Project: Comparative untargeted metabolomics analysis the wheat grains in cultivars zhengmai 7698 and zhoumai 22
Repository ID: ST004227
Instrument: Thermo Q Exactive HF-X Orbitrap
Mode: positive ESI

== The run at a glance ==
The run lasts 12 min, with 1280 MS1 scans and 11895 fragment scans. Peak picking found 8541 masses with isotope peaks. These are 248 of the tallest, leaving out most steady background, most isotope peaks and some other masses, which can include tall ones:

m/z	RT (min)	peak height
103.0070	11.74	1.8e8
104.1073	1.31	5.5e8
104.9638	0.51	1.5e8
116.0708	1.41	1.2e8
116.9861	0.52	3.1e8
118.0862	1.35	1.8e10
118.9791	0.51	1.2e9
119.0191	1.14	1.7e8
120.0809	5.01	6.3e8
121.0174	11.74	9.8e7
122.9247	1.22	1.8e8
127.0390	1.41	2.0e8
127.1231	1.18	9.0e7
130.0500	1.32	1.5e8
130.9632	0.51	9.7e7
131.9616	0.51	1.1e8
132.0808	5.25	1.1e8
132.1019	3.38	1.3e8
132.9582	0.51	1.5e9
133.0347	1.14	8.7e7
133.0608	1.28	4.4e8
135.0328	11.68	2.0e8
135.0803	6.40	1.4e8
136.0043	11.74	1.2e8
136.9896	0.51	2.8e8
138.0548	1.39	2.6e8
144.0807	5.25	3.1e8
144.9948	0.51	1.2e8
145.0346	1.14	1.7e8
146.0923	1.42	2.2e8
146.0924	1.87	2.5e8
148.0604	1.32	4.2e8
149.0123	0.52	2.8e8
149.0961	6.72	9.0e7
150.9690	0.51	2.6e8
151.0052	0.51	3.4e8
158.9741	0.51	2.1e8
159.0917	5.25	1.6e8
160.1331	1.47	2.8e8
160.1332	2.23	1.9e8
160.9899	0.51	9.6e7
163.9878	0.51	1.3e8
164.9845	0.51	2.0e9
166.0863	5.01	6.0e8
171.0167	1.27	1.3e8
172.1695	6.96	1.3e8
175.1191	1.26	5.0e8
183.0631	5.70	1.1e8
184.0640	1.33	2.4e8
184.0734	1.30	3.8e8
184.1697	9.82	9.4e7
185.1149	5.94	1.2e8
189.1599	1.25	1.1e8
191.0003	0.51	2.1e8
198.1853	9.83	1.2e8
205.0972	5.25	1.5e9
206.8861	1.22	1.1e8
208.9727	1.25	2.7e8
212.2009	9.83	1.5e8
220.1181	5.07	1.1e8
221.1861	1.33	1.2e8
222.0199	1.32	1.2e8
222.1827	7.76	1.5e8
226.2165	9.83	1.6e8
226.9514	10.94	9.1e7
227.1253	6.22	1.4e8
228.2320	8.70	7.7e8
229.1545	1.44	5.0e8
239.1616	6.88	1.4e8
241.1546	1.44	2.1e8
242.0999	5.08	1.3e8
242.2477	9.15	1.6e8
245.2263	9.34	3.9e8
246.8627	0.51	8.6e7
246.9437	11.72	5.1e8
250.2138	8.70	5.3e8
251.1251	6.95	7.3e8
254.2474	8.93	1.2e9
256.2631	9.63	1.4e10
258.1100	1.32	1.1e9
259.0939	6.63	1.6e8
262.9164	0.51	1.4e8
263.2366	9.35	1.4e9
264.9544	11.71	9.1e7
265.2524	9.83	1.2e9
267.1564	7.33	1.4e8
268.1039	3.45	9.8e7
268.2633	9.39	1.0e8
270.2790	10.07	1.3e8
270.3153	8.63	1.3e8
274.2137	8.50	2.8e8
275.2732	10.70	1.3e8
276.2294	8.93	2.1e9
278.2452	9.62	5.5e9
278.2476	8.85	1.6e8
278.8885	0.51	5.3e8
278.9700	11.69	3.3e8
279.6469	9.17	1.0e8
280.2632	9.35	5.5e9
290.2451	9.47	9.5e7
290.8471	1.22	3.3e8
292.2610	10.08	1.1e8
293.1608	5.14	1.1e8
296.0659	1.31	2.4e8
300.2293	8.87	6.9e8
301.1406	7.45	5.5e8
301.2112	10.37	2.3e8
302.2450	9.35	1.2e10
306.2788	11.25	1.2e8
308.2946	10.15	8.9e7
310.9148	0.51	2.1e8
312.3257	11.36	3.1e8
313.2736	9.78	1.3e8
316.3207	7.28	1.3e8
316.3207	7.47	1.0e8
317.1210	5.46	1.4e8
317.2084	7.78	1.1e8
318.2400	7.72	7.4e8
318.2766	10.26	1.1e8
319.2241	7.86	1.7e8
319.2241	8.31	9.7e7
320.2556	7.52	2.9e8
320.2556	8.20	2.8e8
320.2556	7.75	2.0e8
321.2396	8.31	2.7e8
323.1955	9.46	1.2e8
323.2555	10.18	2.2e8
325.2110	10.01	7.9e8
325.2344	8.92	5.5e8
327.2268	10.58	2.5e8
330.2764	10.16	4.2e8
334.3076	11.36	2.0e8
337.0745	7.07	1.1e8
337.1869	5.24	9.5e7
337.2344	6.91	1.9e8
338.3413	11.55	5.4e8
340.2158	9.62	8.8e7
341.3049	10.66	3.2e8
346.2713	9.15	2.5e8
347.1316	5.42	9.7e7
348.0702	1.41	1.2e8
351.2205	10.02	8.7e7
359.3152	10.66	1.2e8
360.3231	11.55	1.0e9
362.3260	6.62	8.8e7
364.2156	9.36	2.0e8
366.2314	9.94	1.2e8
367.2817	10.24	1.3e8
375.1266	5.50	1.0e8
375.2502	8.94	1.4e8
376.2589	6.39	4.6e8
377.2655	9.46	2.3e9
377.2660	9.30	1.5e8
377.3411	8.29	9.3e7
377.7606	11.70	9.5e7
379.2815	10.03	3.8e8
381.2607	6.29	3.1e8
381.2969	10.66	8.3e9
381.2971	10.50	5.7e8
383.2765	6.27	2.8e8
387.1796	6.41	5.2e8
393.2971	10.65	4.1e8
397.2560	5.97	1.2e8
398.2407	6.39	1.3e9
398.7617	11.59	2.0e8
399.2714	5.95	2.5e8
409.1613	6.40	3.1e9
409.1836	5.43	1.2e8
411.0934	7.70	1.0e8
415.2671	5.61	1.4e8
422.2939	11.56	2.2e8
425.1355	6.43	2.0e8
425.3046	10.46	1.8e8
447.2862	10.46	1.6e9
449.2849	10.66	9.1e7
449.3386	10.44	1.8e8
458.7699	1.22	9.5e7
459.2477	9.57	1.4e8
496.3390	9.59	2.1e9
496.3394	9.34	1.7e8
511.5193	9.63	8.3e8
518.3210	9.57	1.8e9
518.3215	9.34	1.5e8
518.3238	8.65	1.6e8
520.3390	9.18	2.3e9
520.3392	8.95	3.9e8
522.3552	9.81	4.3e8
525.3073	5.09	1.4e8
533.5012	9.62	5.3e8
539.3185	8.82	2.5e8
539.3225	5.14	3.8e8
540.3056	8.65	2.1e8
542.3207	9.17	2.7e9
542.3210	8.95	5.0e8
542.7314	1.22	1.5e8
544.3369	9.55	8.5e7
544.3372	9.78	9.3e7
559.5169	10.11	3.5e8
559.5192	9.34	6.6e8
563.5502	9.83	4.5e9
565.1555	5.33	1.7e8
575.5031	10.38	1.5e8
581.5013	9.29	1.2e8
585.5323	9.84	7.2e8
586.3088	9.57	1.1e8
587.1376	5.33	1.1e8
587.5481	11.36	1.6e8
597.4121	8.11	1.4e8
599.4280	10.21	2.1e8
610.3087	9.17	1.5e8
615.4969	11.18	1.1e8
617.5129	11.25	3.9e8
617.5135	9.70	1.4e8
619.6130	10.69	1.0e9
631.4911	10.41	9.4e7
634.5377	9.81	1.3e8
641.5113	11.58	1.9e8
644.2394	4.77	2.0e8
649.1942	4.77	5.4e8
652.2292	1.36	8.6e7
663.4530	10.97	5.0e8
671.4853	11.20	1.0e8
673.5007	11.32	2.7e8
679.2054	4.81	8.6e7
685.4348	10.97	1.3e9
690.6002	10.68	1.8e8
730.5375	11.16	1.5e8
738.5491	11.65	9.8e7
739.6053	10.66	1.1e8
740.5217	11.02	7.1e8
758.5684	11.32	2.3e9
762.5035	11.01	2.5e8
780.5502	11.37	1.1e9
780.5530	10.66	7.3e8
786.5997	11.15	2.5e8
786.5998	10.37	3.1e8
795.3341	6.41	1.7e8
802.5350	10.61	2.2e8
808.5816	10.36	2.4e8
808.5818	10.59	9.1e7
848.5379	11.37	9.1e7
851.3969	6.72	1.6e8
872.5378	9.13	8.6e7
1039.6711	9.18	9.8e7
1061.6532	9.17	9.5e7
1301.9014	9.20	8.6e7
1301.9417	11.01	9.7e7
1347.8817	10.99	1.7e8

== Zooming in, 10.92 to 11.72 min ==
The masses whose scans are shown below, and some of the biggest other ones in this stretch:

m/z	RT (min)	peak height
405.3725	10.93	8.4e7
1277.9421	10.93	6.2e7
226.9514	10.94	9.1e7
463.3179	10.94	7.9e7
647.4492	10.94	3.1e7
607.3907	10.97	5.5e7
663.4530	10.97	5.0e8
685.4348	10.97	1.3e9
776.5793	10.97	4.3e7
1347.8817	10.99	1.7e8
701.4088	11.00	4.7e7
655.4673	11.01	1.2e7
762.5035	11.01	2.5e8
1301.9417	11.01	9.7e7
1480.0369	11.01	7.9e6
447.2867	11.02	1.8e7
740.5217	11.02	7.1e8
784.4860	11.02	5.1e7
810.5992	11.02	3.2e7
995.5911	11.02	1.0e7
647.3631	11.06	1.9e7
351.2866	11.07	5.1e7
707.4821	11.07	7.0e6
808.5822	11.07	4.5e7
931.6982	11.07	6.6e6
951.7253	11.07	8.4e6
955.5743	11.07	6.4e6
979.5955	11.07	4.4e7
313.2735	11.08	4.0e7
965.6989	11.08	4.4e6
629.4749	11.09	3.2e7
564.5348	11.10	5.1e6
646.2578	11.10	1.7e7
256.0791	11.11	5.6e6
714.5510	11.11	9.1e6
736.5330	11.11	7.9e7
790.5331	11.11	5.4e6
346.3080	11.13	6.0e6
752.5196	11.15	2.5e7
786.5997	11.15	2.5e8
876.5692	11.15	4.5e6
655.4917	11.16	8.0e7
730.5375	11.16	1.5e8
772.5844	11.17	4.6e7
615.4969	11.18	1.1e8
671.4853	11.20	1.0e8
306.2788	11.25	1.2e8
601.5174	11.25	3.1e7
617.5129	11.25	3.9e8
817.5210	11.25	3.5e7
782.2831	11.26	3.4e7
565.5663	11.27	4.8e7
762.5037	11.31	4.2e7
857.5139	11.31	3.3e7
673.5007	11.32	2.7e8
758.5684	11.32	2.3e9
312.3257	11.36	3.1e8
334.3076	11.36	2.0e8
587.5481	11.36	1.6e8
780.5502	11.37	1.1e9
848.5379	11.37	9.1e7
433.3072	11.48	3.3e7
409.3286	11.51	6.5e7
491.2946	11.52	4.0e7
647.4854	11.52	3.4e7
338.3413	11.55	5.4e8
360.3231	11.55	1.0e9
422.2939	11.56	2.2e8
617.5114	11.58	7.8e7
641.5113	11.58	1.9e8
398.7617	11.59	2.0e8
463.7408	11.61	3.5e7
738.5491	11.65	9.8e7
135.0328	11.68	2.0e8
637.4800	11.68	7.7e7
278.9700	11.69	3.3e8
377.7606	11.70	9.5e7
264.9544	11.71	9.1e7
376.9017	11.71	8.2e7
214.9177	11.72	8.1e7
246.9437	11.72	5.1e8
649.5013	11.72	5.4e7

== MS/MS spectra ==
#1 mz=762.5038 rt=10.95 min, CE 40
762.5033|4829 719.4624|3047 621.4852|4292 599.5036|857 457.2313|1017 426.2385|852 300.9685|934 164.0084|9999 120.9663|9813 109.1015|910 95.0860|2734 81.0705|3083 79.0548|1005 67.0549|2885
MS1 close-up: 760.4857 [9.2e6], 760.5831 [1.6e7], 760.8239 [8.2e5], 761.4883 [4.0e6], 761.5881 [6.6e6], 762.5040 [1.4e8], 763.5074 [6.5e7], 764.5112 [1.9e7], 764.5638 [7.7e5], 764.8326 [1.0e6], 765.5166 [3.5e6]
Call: Best ion formula, uncertain: C41H74NNaO8P+. This ion alone may not settle the call.
Peak assignments:
  m/z 762.5033 C41H74NNaO8P+ (precursor)
  m/z 719.4624 C39H69NaO8P+ (loss of C2H5N)
  m/z 621.4852 C39H66NaO4+ (loss of C2H8NO4P)
  m/z 426.2385 C20H38NNaO5P+
  m/z 164.0084 C2H8NNaO4P+
  m/z 109.1015 C8H13+
  m/z 95.0860 C7H11+
  m/z 81.0705 C6H9+
  m/z 79.0548 C6H7+
  m/z 67.0549 C5H7+

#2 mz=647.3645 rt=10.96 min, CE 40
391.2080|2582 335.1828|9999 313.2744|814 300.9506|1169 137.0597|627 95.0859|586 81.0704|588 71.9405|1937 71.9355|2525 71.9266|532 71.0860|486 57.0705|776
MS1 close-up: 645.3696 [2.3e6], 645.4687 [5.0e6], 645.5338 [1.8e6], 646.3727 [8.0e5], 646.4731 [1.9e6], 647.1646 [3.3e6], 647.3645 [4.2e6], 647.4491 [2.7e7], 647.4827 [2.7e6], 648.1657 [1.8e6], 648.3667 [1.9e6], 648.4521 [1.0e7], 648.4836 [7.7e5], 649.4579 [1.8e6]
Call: Small ions: 95.0859 C7H11+, 81.0704 C6H9+, 57.0705 C4H9+. No confident formula. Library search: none. The spectrum may be mixed.

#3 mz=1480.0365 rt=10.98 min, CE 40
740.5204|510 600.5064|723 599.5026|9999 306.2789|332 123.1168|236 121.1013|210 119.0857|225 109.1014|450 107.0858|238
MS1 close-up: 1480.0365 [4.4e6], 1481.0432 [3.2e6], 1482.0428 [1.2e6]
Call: Ion formula C82H149N2O16P2+; adduct and structure open. This ion alone may not settle the call. Much of the strong signal is not assigned to this ion.

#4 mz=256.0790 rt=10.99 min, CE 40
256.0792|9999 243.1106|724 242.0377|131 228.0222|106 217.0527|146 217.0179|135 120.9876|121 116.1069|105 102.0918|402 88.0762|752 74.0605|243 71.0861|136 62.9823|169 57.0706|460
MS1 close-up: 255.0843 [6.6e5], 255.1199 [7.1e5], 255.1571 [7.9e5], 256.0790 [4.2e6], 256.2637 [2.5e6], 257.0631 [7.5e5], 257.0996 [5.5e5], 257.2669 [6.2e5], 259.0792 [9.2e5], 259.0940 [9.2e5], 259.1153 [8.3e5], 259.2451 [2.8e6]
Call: Small ions: 102.0918 C5H12NO+, 88.0762 C4H10NO+, 74.0605 C3H8NO+, 71.0861 C5H11+, 57.0706 C4H9+. No confident formula. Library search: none.

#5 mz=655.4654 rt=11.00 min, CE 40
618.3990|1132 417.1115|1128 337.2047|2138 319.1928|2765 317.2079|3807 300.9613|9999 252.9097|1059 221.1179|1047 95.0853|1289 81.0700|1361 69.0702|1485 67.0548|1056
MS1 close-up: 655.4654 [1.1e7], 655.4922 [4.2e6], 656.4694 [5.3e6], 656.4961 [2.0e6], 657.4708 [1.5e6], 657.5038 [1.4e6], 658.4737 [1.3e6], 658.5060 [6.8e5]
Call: Small ions: 95.0853 C7H11+, 81.0700 C6H9+, 69.0702 C5H9+, 67.0548 C5H7+. No confident formula. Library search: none.

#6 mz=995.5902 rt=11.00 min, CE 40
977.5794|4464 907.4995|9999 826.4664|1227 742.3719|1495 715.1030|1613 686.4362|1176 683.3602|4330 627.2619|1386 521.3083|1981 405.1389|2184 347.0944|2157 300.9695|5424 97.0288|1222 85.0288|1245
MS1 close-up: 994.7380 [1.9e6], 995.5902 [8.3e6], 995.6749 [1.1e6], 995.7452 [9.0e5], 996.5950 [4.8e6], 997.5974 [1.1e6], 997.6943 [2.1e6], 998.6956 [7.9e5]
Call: Losses from the precursor: H2O to 977.5794. Small ions: 97.0288 C5H5O2+, 85.0288 C4H5O2+. No confident formula. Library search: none.

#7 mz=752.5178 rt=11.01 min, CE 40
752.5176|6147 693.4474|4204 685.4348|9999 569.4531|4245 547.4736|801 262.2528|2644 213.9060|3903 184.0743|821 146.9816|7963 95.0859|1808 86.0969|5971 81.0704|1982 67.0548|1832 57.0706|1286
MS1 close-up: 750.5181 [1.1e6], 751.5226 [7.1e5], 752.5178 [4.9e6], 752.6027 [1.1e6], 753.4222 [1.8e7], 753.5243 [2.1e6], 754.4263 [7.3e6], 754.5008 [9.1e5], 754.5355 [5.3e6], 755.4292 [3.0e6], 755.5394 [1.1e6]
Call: Best ion formula, uncertain: C40H76NNaO8P+.
Peak assignments:
  m/z 752.5176 C40H76NNaO8P+ (precursor)
  m/z 693.4474 C37H67NaO8P+ (loss of C3H9N)
  m/z 262.2528 C18H32N+
  m/z 146.9816 C2H5NaO4P+
  m/z 95.0859 C7H11+
  m/z 86.0969 C5H12N+
  m/z 81.0704 C6H9+
  m/z 67.0548 C5H7+
  m/z 57.0706 C4H9+

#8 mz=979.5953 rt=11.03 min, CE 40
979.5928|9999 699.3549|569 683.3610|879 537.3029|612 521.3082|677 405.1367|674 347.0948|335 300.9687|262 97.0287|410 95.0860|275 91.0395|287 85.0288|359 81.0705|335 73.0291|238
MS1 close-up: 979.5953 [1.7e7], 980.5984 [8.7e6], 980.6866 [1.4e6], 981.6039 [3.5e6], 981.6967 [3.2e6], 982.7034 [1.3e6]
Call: Small ions: 97.0287 C5H5O2+, 95.0860 C7H11+, 91.0395 C3H7O3+, 85.0288 C4H5O2+, 81.0705 C6H9+, 73.0291 C3H5O2+. No confident formula. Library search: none.

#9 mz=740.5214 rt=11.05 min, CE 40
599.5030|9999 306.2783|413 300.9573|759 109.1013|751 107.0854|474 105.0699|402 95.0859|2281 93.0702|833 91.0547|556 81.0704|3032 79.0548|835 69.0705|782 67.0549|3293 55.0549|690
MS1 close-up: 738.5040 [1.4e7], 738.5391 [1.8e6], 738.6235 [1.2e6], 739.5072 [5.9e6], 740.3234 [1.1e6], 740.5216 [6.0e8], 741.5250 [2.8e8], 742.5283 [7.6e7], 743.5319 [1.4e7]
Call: Comes out with scan 1, and the two masses fit one molecule, C41H74NO8P, as [M+Na]+ there and [M+H]+ here. phosphatidylethanolamine; PE 36:4; C41H74NO8P; [M+H]+.
Peak assignments:
  m/z 599.5030 C39H67O4+ (loss of C2H8NO4P)
  m/z 109.1013 C8H13+
  m/z 107.0854 C8H11+
  m/z 105.0699 C8H9+
  m/z 95.0859 C7H11+
  m/z 93.0702 C7H9+
  m/z 91.0547 C7H7+
  m/z 81.0704 C6H9+
  m/z 79.0548 C6H7+
  m/z 69.0705 C5H9+
  m/z 67.0549 C5H7+
  m/z 55.0549 C4H7+

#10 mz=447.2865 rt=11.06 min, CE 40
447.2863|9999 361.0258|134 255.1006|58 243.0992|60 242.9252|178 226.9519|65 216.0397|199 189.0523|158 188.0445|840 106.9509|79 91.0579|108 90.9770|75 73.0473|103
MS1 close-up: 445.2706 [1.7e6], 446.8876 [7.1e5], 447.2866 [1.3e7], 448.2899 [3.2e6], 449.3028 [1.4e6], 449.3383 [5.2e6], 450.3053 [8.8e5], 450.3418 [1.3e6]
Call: Best ion formula, uncertain: C28H40NaO3+.
Peak assignments:
  m/z 447.2863 C28H40NaO3+ (precursor)
  m/z 255.1006 C14H16NaO3+ (loss of C14H24)
  m/z 243.0992 C13H16NaO3+
  m/z 189.0523 C9H10NaO3+
  m/z 188.0445 C9H9NaO3+•

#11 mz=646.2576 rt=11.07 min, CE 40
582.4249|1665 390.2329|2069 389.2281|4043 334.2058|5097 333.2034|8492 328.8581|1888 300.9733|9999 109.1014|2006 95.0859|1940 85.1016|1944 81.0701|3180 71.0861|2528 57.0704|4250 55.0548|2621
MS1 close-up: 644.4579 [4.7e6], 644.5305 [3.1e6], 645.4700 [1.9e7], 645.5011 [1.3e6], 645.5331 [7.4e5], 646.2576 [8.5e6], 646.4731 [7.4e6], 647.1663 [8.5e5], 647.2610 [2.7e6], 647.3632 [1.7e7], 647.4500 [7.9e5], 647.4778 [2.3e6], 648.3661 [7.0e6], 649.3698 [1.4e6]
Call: Small ions: 109.1014 C8H13+, 95.0859 C7H11+, 85.1016 C6H13+, 81.0701 C6H9+, 71.0861 C5H11+, 57.0704 C4H9+, 55.0548 C4H7+. No confident formula. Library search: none.

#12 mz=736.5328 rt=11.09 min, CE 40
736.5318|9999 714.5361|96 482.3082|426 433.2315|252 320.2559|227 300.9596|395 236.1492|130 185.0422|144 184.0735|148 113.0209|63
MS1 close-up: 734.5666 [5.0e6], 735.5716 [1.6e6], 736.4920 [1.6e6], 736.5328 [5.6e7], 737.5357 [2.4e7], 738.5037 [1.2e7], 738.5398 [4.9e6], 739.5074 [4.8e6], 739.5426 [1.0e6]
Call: Formula candidates: C40H75NNaO9+, score 0.62. Top candidate: [M+Na]+ of C40H75NO9. Under C40H75NNaO9+: assigned product ions: 482.3082 C24H45NNaO7+, 320.2559 C18H35NNaO2+, 236.1492 C10H22NO5+, 185.0422 C6H10NaO5+, 113.0209 C3H6NaO3+. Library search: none.

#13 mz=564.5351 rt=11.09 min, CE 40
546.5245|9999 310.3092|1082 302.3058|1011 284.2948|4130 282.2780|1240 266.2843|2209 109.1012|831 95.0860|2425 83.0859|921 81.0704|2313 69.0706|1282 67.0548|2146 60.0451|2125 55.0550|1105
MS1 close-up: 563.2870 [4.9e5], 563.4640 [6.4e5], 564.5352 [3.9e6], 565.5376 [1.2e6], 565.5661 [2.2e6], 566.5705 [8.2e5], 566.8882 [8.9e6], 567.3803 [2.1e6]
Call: A weak lead: Cer 36:2;O2, C36H69NO3, [M+H]+.
Peak assignments:
  m/z 546.5245 C36H68NO2+ (loss of H2O)
  m/z 302.3058 C18H40NO2+
  m/z 284.2948 C18H38NO+
  m/z 266.2843 C18H36N+
  m/z 109.1012 C8H13+
  m/z 95.0860 C7H11+
  m/z 83.0859 C6H11+
  m/z 81.0704 C6H9+
  m/z 69.0706 C5H9+
  m/z 67.0548 C5H7+
  m/z 60.0451 C2H6NO+
  m/z 55.0550 C4H7+

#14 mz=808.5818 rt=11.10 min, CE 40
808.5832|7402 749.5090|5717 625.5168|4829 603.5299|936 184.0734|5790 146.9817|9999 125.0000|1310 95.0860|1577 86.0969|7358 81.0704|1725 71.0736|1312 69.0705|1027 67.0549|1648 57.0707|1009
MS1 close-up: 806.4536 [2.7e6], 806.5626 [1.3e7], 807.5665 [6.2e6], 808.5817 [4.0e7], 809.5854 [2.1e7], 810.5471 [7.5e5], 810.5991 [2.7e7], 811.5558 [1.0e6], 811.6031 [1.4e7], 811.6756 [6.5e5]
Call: Ion C44H84NNaO8P+, likely [M+Na]+ of C44H84NO8P; structure open. Likely class: Glycerophospholipids.
Peak assignments:
  m/z 808.5832 C44H84NNaO8P+ (precursor)
  m/z 749.5090 C41H75NaO8P+ (loss of C3H9N)
  m/z 146.9817 C2H5NaO4P+
  m/z 95.0860 C7H11+
  m/z 86.0969 C5H12N+
  m/z 81.0704 C6H9+
  m/z 69.0705 C5H9+
  m/z 67.0549 C5H7+
  m/z 57.0707 C4H9+

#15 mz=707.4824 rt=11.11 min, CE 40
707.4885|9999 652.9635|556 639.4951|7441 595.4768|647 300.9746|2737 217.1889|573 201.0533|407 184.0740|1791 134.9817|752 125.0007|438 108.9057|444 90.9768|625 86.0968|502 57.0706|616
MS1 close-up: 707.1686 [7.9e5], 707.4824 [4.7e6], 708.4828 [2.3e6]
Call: Small ions: 86.0968 C5H12N+, 57.0706 C4H9+. No confident formula. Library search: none.

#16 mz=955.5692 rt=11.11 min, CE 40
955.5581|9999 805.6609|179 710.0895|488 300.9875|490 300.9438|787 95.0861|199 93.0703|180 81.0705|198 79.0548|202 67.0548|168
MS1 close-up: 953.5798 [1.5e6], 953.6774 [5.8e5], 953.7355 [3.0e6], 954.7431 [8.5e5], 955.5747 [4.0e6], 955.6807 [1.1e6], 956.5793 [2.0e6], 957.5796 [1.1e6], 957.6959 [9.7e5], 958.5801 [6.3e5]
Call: Small ions: 95.0861 C7H11+, 93.0703 C7H9+, 81.0705 C6H9+, 79.0548 C6H7+, 67.0548 C5H7+. No confident formula. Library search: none.

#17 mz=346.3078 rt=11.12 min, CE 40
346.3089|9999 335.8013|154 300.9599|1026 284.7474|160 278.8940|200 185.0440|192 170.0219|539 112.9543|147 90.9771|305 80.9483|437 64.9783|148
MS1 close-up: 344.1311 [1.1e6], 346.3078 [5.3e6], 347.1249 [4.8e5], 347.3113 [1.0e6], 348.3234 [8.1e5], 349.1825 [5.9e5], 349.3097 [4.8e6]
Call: Ion formula C21H41NNaO+; adduct and structure open. This ion alone may not settle the call.

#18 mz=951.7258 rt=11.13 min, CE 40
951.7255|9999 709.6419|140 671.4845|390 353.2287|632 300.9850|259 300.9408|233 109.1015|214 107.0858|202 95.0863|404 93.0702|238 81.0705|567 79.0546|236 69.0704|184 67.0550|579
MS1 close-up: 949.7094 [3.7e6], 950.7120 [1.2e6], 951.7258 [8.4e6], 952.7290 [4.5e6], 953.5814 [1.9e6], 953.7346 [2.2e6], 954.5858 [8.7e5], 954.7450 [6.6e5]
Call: Best ion formula, uncertain: C57H100NaO9+.
Peak assignments:
  m/z 951.7255 C57H100NaO9+ (precursor)
  m/z 671.4845 C39H68NaO7+
  m/z 353.2287 C27H29+
  m/z 109.1015 C8H13+
  m/z 107.0858 C8H11+
  m/z 95.0863 C7H11+
  m/z 93.0702 C7H9+
  m/z 81.0705 C6H9+
  m/z 79.0546 C6H7+
  m/z 69.0704 C5H9+
  m/z 67.0550 C5H7+

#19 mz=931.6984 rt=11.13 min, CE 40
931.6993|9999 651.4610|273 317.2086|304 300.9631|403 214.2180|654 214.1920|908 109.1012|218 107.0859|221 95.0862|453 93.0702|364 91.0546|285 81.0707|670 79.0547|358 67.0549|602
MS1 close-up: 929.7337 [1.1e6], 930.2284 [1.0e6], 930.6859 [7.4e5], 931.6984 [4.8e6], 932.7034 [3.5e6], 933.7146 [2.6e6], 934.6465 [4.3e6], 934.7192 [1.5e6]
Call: Best ion formula, uncertain: C57H96NaO8+.
Peak assignments:
  m/z 931.6993 C57H96NaO8+ (precursor)
  m/z 317.2086 C18H30NaO3+
  m/z 109.1012 C8H13+
  m/z 107.0859 C8H11+
  m/z 95.0862 C7H11+
  m/z 93.0702 C7H9+
  m/z 91.0546 C7H7+
  m/z 81.0707 C6H9+
  m/z 79.0547 C6H7+
  m/z 67.0549 C5H7+

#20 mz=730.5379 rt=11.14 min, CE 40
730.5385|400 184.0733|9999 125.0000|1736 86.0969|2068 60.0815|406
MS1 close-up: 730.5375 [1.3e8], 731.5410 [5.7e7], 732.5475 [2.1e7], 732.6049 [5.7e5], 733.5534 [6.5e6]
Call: PC 32:2, C40H76NO8P, [M+H]+; phosphatidylcholine by its class-specific fragments. Sum composition; the individual chains are not resolved.
Peak assignments:
  m/z 730.5385 C40H77NO8P+ (precursor)
  m/z 184.0733 C5H15NO4P+
  m/z 125.0000 C2H6O4P+
  m/z 86.0969 C5H12N+
  m/z 60.0815 C3H10N+

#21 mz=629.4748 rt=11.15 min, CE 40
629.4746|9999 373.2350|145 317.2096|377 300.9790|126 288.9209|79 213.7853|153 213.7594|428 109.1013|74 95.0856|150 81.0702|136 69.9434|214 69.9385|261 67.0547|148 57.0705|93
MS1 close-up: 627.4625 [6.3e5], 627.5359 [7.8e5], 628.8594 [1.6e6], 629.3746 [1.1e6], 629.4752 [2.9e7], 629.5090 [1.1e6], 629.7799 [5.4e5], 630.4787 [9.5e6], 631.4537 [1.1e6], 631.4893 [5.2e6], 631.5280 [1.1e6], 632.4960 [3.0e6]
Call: Best ion formula, uncertain: C37H66NaO6+.
Peak assignments:
  m/z 629.4746 C37H66NaO6+ (precursor)
  m/z 373.2350 C21H34NaO4+
  m/z 317.2096 C18H30NaO3+
  m/z 109.1013 C8H13+
  m/z 95.0856 C7H11+
  m/z 81.0702 C6H9+
  m/z 67.0547 C5H7+
  m/z 57.0705 C4H9+

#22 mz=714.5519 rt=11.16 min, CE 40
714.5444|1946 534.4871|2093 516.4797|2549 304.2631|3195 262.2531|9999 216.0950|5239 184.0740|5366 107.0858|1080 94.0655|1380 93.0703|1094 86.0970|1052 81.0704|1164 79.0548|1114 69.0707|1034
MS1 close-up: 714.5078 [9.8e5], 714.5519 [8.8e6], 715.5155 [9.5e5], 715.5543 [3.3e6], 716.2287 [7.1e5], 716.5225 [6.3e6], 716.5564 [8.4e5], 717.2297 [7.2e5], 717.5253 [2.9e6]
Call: Small ions: 107.0858 C8H11+, 94.0655 C6H8N+, 93.0703 C7H9+, 86.0970 C5H12N+, 81.0704 C6H9+, 79.0548 C6H7+, 69.0707 C5H9+. No confident formula. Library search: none.

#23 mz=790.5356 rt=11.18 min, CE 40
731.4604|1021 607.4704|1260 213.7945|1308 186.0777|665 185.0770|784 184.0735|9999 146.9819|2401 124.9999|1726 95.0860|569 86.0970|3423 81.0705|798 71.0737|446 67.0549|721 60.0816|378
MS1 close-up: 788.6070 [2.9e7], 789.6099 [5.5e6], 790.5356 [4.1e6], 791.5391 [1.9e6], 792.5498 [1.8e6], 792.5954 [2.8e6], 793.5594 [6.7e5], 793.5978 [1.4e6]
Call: Ion formula C43H78NNaO8P+; adduct and structure open. This scan alone may not settle the call.
Peak assignments:
  m/z 731.4604 C40H69NaO8P+ (loss of C3H9N)
  m/z 146.9819 C2H5NaO4P+
  m/z 95.0860 C7H11+
  m/z 86.0970 C5H12N+
  m/z 81.0705 C6H9+
  m/z 67.0549 C5H7+

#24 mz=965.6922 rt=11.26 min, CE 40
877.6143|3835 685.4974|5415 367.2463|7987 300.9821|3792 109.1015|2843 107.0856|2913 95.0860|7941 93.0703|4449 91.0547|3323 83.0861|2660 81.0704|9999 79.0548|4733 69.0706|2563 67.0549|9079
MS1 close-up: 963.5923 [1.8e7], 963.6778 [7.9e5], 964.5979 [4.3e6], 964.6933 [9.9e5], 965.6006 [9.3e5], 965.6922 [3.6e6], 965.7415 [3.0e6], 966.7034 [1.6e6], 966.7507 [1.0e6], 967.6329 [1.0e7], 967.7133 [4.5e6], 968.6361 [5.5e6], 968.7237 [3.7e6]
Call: Small ions: 109.1015 C8H13+, 107.0856 C8H11+, 95.0860 C7H11+, 93.0703 C7H9+, 91.0547 C7H7+, 83.0861 C6H11+, 81.0704 C6H9+, 79.0548 C6H7+, 69.0706 C5H9+, 67.0549 C5H7+. No confident formula. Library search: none. The spectrum may be mixed.

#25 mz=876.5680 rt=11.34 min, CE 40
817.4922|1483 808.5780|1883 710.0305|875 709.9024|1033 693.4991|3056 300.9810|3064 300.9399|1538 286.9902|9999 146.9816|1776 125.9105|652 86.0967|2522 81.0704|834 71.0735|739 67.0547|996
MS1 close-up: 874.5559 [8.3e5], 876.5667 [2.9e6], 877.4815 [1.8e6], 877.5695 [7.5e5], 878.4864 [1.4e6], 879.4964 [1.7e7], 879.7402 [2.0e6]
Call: Small ions: 86.0967 C5H12N+, 81.0704 C6H9+, 67.0547 C5H7+. No confident formula. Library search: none.

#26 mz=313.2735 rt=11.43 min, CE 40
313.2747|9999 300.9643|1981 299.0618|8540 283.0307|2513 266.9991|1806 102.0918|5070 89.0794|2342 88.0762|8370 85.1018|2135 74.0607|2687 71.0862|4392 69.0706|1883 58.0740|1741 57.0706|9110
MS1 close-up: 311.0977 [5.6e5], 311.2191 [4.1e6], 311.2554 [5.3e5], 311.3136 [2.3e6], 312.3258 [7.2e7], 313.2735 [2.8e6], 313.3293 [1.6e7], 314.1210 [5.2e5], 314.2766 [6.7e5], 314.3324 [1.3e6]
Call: Small ions: 102.0918 C5H12NO+, 88.0762 C4H10NO+, 85.1018 C6H13+, 74.0607 C3H8NO+, 71.0862 C5H11+, 69.0706 C5H9+, 57.0706 C4H9+. No confident formula. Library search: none. The spectrum may be mixed.

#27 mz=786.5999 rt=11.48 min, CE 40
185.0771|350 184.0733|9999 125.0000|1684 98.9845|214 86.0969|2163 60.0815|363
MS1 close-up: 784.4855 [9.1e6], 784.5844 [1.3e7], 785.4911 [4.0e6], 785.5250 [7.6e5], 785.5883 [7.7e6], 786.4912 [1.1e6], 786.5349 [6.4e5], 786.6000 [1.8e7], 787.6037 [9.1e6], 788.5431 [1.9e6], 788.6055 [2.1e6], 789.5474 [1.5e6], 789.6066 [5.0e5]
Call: Level 3: PC 36:2 | C44H84NO8P | [M+H]+. Sum composition; the individual chains are not resolved.
Peak assignments:
  m/z 184.0733 C5H15NO4P+
  m/z 125.0000 C2H6O4P+
  m/z 86.0969 C5H12N+

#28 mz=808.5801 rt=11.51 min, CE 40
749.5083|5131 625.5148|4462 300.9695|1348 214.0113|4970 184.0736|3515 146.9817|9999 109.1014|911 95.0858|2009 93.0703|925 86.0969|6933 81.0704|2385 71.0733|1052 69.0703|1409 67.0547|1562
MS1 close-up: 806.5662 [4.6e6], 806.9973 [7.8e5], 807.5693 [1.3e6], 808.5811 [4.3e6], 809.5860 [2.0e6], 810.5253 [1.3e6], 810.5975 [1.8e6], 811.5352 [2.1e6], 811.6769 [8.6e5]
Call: Ion C44H84NNaO8P+, likely [M+Na]+ of C44H84NO8P; structure open.
Peak assignments:
  m/z 749.5083 C41H75NaO8P+ (loss of C3H9N)
  m/z 146.9817 C2H5NaO4P+
  m/z 109.1014 C8H13+
  m/z 95.0858 C7H11+
  m/z 93.0703 C7H9+
  m/z 86.0969 C5H12N+
  m/z 81.0704 C6H9+
  m/z 69.0703 C5H9+
  m/z 67.0547 C5H7+

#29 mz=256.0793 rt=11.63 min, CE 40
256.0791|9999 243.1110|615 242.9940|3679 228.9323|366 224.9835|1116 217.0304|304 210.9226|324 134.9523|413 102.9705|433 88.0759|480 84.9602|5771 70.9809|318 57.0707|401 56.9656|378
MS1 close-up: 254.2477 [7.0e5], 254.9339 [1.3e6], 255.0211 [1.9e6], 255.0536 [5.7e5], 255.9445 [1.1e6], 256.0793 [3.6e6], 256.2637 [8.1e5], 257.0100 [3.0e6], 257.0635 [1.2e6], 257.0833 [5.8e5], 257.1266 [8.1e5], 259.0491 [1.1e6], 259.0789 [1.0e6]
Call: Small ions: 88.0759 C4H10NO+, 57.0707 C4H9+. No confident formula. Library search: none.

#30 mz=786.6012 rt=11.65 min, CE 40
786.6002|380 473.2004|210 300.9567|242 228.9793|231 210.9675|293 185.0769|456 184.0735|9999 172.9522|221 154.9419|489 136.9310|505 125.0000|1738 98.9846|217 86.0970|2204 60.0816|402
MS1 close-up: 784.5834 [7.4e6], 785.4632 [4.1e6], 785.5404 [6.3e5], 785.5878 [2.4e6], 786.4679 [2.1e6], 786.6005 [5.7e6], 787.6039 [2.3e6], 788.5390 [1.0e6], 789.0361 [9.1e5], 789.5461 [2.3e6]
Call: Fragments are those of a phosphatidylcholine. Mass fits PC 36:2, C44H84NO8P, as [M+H]+. Sum composition; the individual chains are not resolved.
Peak assignments:
  m/z 786.6002 C44H85NO8P+ (precursor)
  m/z 184.0735 C5H15NO4P+
  m/z 125.0000 C2H6O4P+
  m/z 86.0970 C5H12N+
  m/z 60.0816 C3H10N+

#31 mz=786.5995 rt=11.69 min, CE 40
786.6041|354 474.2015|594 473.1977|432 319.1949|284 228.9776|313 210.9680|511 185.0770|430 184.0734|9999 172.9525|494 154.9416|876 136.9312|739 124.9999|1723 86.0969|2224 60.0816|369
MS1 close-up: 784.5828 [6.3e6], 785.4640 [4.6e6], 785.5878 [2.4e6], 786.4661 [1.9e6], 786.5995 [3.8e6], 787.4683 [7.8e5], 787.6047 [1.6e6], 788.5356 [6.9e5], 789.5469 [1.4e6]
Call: Fragments are those of a phosphatidylcholine. Mass fits PC 36:2, C44H84NO8P, as [M+H]+.
Peak assignments:
  m/z 786.6041 C44H85NO8P+ (precursor)
  m/z 184.0734 C5H15NO4P+
  m/z 124.9999 C2H6O4P+
  m/z 86.0969 C5H12N+

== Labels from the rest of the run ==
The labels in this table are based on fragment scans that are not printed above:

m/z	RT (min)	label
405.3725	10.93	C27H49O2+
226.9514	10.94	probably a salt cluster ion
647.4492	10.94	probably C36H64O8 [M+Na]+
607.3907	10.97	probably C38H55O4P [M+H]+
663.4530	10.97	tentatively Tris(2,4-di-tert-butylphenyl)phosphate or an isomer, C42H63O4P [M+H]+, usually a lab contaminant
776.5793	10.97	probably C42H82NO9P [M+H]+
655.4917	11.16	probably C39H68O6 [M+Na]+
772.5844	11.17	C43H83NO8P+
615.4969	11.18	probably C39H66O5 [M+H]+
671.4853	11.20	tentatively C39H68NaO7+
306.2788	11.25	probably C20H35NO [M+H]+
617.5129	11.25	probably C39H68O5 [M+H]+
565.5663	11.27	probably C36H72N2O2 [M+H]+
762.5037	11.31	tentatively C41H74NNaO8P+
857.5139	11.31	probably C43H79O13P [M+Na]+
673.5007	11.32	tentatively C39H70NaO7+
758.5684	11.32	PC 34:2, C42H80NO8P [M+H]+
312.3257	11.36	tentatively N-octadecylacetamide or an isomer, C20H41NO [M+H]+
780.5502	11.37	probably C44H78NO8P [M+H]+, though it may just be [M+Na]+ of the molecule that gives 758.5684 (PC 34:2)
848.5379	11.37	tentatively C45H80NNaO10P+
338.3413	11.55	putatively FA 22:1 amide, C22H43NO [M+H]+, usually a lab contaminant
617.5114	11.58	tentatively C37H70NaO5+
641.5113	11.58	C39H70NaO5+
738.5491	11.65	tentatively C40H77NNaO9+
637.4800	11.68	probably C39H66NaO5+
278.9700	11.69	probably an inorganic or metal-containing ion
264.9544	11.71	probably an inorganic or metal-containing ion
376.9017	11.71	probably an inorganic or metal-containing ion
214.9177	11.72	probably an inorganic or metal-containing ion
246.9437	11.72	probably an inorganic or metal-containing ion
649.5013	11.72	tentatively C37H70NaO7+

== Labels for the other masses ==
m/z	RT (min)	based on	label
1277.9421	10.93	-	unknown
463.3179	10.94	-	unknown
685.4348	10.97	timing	probably [M+Na]+ of the molecule that gives 663.4530 (tentatively Tris(2,4-di-tert-butylphenyl)phosphate or an isomer), usually a lab contaminant
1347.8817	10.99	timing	probably [2M+Na]+ of the molecule that gives 663.4530 (tentatively Tris(2,4-di-tert-butylphenyl)phosphate or an isomer), usually a lab contaminant
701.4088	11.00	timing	probably [M+K]+ of the molecule that gives 663.4530 (tentatively Tris(2,4-di-tert-butylphenyl)phosphate or an isomer), usually a lab contaminant
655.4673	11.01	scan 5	unknown
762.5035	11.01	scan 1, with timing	probably [M+Na]+ of the molecule that gives 740.5217 (PE 36:4)
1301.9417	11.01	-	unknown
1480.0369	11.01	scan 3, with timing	probably [2M+H]+ of the molecule that gives 740.5217 (PE 36:4)
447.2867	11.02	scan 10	tentatively C28H40NaO3+
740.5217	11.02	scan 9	PE 36:4, C41H74NO8P [M+H]+
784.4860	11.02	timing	probably [M+2Na-H]+ of the molecule that gives 740.5217 (PE 36:4)
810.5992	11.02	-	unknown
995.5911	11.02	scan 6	unknown
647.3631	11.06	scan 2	unknown
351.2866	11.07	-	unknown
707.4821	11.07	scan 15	unknown
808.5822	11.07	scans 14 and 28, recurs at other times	probably C44H84NO8P [M+Na]+ (perhaps background, or a peak's tail)
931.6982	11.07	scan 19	tentatively C57H96NaO8+
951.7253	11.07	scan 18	tentatively C57H100NaO9+
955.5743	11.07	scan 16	unknown
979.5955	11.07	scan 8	unknown
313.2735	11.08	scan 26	unknown
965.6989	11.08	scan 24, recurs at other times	unknown (perhaps background, or a peak's tail)
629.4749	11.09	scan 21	tentatively C37H66NaO6+
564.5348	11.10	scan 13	tentatively Cer 36:2;O2, C36H69NO3 [M+H]+
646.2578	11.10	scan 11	unknown
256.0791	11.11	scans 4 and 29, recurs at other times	unknown (perhaps background, or a peak's tail)
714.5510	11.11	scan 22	unknown
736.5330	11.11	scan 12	unknown
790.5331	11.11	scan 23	probably C43H78NNaO8P+
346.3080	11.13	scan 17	probably C21H41NNaO+
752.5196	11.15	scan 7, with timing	probably [M+Na]+ of the molecule that gives 730.5375 (PC 32:2)
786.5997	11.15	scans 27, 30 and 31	PC 36:2, C44H84NO8P [M+H]+
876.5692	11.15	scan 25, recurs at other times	unknown (perhaps background, or a peak's tail)
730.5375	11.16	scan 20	PC 32:2, C40H76NO8P [M+H]+
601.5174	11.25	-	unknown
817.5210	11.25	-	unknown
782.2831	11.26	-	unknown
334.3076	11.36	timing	probably [M+Na]+ of the molecule that gives 312.3257 (tentatively N-octadecylacetamide or an isomer)
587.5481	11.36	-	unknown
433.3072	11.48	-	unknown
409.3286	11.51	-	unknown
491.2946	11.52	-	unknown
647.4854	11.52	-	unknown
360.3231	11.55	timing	probably [M+Na]+ of the molecule that gives 338.3413 (putatively FA 22:1 amide), usually a lab contaminant
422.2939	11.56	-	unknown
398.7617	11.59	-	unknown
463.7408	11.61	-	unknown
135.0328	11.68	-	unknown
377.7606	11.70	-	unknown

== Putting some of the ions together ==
- At 10.97 min, 4 masses probably come from one molecule, tentatively Tris(2,4-di-tert-butylphenyl)phosphate or an isomer (C42H63O4P), usually a lab contaminant: 663.4530 [M+H]+, 685.4348 [M+Na]+, 701.4088 [M+K]+ and 1347.8817 [2M+Na]+.
- At 11.02 min, 4 masses probably come from one molecule, PE 36:4 (C41H74NO8P): 740.5217 [M+H]+, 762.5035 [M+Na]+, 784.4860 [M+2Na-H]+ and 1480.0369 [2M+H]+.
- At 11.16 min, 2 masses probably come from one molecule, PC 32:2 (C40H76NO8P): 730.5375 [M+H]+ and 752.5196 [M+Na]+.
- At 11.36 min, 2 masses probably come from one molecule, tentatively N-octadecylacetamide or an isomer (C20H41NO): 312.3257 [M+H]+ and 334.3076 [M+Na]+.
- At 11.55 min, 2 masses probably come from one molecule, putatively FA 22:1 amide (C22H43NO), usually a lab contaminant: 338.3413 [M+H]+ and 360.3231 [M+Na]+.